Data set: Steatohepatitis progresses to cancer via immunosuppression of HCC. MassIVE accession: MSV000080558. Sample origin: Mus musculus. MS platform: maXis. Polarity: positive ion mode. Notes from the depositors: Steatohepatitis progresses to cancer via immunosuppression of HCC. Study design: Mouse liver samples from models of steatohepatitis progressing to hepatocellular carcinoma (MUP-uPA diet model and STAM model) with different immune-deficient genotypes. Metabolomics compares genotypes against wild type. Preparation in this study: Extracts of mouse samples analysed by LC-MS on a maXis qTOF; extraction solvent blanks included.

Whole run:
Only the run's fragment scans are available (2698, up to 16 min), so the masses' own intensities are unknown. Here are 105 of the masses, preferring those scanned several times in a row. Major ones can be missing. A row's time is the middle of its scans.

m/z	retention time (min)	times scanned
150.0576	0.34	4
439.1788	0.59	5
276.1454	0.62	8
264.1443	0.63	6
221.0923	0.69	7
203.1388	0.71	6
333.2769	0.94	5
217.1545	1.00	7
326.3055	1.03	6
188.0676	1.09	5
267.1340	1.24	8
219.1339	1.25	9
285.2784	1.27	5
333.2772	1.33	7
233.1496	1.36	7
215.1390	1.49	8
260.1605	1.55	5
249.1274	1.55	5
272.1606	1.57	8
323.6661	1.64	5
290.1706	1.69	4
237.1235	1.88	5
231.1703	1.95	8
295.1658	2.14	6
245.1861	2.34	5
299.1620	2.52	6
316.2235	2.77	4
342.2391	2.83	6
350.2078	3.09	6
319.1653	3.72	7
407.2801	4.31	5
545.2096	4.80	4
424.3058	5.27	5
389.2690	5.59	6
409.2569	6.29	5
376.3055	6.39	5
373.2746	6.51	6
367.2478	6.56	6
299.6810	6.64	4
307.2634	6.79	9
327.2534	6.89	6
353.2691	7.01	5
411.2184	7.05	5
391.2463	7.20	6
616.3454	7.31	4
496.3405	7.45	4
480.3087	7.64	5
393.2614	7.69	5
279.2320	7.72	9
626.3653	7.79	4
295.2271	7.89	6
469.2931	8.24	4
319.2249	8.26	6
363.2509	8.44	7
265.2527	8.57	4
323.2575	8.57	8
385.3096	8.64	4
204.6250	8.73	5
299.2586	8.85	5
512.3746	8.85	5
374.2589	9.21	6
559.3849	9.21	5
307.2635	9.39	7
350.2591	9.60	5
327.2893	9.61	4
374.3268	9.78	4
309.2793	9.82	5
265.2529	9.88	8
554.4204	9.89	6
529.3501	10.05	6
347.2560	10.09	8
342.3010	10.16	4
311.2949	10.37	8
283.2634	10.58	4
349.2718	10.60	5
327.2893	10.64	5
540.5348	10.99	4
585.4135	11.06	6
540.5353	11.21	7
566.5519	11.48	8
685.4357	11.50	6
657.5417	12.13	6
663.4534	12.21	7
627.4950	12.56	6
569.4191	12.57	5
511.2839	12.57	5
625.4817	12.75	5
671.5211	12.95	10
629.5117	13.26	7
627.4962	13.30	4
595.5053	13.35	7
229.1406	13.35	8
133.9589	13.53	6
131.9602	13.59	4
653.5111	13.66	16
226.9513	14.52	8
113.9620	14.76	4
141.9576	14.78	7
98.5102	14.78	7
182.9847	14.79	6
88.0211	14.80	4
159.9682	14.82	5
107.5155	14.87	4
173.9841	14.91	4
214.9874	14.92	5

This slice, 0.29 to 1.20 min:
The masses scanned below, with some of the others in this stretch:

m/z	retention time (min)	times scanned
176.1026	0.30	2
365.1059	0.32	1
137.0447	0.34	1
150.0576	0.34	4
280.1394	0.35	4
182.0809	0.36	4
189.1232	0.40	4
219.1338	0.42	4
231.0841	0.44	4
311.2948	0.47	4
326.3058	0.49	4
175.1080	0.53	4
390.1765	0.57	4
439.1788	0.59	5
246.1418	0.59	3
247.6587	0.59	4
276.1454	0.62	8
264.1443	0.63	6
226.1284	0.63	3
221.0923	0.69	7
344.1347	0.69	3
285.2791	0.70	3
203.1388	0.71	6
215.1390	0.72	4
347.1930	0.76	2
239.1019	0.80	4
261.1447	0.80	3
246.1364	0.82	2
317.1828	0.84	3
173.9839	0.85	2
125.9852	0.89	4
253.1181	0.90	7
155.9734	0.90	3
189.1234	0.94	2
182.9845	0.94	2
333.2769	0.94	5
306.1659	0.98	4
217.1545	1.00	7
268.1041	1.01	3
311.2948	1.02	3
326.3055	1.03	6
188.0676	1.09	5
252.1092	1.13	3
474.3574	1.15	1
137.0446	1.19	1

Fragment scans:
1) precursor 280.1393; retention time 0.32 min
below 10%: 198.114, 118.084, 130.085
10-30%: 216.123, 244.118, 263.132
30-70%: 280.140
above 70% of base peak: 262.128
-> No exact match. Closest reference: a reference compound, CC(C)CC(NC(C=O)C(O)C(O)C(O)CO)C(=O)O ([M+H]+ 294.1547), shifted by -14.0157 (-CH2). 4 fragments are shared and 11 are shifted. Likely C11H21NO7, observed as [M+H]+. The link is tentative.
Peak assignments: 216.123 = C10H18NO4+ | 244.118 = C11H18NO5+ | 262.128 = C11H20NO6+ | 280.140 = precursor

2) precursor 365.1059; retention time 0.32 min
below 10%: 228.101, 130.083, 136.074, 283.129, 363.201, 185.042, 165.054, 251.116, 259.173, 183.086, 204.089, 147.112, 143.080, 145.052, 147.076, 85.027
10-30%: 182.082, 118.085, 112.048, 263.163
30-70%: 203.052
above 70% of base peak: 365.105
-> Mass differences fit C6H10O5 to 203.052, C6H12O6 to 185.042. By mass alone: 147.112 C6H15N2O2+, 147.076 C5H11N2O3+, 143.080 C6H11N2O2+, 118.085 C5H12NO2+.

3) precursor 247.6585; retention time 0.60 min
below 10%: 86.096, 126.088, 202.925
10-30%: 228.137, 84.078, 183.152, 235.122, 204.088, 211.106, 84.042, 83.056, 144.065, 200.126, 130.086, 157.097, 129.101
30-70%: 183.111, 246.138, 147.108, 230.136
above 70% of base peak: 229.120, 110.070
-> No confident match or formula.

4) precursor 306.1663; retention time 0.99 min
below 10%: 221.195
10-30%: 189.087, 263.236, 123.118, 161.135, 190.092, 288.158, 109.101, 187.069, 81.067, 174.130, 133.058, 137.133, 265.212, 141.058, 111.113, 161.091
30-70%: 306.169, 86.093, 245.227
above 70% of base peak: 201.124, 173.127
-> Ion formula probably C12H24N3O6+. This scan alone may not settle the call.

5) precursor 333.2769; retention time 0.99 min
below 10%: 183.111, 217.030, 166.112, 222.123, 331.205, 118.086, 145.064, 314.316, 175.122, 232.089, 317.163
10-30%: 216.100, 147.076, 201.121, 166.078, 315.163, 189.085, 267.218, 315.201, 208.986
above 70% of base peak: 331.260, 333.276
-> By mass alone: 118.086 C5H12NO2+.

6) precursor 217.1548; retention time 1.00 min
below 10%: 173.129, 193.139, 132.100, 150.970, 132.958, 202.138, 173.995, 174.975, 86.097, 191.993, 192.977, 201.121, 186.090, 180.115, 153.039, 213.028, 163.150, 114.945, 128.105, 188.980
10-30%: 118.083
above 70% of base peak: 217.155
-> Composition C10H21N2O3+; not identified further. This scan alone may not settle the call.

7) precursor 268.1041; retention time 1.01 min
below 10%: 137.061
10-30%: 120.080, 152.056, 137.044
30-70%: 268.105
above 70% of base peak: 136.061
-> Composition C10H14N5O4+; not identified further. This scan alone may not settle the call. Estimated probability 0.98.
Peak assignments: 120.080 = C8H10N+ | 152.056 = C5H6N5O+ | 268.105 = precursor
Structure candidates for C10H13N5O4 [M+H]+, most likely first: 2'-Deoxyguanosine, N=c1nc(O)c2ncn(C3CC(O)C(CO)O3)c2[nH]1, p=0.09 | Nc1nc(=O)c2ncn(C3OC(CO)CC3O)c2[nH]1, p=0.07 | Oxetanocin G, N=c1nc(O)c2ncn(C3OC(CO)C3CO)c2[nH]1, p=0.07 | other, p=0.77

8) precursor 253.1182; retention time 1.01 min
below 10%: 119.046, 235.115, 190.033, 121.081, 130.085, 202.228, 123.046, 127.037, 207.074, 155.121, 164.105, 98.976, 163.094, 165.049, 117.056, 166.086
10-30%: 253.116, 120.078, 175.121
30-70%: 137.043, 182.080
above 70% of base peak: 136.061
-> Ion formula probably C12H17N2O4+. Estimated probability 0.59.
Peak assignments: 119.046 = C3H7N2O3+ | 130.085 = C6H12NO2+ | 136.061 = C4H10NO4+ | 166.086 = C9H12NO2+ | 182.080 = C9H12NO3+ | 253.116 = precursor
Structure candidates for C12H16N2O4 [M+H]+, most likely first: CC(N)C(=O)NC(Cc1ccc(O)cc1)C(=O)O, p=0.14 | other, p=0.86

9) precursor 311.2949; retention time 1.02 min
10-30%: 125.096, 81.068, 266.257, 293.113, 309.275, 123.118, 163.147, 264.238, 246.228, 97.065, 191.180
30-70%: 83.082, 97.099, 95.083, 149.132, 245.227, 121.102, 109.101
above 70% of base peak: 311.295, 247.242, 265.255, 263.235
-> Composition C20H39O2+; not identified further. This scan alone may not settle the call.

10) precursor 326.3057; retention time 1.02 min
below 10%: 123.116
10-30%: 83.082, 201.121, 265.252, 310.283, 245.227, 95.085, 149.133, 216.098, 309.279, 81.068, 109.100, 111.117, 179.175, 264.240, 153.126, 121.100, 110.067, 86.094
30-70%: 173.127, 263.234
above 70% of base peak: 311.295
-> Composition C20H40NO2+; not identified further.

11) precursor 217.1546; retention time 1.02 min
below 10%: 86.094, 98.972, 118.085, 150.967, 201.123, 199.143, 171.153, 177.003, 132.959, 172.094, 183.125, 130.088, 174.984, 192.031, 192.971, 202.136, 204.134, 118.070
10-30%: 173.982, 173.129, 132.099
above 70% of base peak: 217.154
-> Composition C10H21N2O3+; not identified further. This scan alone may not settle the call.

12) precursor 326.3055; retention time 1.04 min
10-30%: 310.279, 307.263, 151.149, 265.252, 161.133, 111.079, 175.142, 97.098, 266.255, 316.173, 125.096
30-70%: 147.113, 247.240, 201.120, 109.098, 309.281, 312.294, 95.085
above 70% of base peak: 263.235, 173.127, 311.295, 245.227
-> Composition C20H40NO2+; not identified further. This scan alone may not settle the call.

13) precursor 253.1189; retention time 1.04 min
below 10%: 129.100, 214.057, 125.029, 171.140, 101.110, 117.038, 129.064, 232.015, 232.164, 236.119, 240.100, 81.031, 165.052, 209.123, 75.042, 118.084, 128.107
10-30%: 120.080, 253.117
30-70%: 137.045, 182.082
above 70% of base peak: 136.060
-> Ion C12H17N2O4+, likely [M+H]+ of C12H16N2O4; structure open. This scan alone may not settle the call. Estimated probability 0.73.
Peak assignments: 120.080 = C8H10N+ | 128.107 = C7H14NO+ | 136.060 = C4H10NO4+ | 253.117 = precursor

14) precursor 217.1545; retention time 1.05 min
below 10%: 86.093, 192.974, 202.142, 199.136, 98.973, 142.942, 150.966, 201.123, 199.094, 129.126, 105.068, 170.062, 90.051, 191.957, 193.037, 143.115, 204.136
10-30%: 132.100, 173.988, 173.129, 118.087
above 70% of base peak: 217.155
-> Composition C10H21N2O3+; not identified further. This scan alone may not settle the call.

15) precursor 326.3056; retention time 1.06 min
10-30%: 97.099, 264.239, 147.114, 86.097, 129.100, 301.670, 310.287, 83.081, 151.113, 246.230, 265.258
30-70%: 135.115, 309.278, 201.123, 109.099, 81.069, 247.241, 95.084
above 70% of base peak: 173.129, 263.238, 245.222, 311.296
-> Composition C20H40NO2+; not identified further. Some main peaks are unassigned, so the spectrum may be mixed.

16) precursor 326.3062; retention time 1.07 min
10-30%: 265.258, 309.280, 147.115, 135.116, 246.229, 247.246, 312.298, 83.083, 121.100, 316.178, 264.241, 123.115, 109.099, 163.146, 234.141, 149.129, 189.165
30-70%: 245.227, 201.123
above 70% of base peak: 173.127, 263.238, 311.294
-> Composition C20H40NO2+; not identified further. Some main peaks are unassigned, so the spectrum may be mixed.

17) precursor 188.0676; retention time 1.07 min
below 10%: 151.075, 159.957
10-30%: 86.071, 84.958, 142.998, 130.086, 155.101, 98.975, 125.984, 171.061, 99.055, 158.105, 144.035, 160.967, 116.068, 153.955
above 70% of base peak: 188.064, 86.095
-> By mass alone: 99.055 C4H7N2O+, 86.071 C3H8N3+.

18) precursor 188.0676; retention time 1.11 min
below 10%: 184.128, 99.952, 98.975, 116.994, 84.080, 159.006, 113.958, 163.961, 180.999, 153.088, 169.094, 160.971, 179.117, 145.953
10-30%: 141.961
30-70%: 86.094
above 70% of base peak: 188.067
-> Composition C6H10N3O4+; not identified further. This scan alone may not settle the call.

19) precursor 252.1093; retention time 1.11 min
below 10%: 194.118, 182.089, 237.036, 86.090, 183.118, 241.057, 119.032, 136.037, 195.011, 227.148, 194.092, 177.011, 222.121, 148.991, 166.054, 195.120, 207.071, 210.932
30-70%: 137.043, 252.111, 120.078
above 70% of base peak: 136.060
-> Ion C10H14N5O3+, likely [M+H]+ of C10H13N5O3; structure open.

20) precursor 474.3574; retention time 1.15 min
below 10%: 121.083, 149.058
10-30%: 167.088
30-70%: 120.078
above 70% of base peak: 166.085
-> Formula candidates: C29H48NO4+ 0.56. If right, neutral C29H47NO4, [M+H]+.

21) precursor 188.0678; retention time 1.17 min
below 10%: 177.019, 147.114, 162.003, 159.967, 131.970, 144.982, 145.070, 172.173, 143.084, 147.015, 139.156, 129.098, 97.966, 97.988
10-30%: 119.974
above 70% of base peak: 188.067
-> Ion formula probably C9H11NNaO2+. Another ion of the same compound would help confirm this.

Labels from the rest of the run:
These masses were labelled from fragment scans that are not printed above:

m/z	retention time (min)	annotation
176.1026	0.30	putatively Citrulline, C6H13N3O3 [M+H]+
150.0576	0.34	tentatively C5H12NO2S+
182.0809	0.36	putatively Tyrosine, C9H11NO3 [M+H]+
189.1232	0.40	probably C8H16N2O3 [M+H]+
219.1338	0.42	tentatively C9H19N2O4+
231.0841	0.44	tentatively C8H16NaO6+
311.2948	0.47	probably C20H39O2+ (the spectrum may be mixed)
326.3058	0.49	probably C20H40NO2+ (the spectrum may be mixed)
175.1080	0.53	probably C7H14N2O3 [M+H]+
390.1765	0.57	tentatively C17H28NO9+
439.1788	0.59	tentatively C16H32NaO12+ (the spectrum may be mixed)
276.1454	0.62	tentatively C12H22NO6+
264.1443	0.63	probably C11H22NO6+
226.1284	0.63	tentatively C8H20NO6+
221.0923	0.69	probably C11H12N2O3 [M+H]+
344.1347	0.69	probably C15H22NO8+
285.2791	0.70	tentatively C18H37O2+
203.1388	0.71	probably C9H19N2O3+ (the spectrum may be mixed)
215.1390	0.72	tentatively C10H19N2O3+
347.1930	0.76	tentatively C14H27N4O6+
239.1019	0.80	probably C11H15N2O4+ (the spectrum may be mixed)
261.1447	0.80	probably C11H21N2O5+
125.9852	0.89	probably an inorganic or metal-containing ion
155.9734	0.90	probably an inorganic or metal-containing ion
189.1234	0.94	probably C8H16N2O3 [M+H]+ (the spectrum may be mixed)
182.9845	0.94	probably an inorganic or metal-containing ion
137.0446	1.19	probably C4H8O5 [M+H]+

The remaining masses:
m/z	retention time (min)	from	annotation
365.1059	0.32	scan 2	unassigned
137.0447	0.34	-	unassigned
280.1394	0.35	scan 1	probably C11H21NO7 [M+H]+
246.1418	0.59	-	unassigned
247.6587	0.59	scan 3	unassigned
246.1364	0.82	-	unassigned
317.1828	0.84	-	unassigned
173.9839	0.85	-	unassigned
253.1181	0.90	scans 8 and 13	probably C12H16N2O4 [M+H]+
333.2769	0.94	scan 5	unassigned
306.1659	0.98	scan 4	tentatively C12H24N3O6+
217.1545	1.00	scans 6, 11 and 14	probably C10H21N2O3+
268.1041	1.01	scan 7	probably C10H14N5O4+
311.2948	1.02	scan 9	probably C20H39O2+
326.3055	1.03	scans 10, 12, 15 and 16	probably C20H40NO2+
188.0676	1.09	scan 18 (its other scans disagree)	probably C6H10N3O4+
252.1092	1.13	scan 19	probably C10H13N5O3 [M+H]+
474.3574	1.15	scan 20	unassigned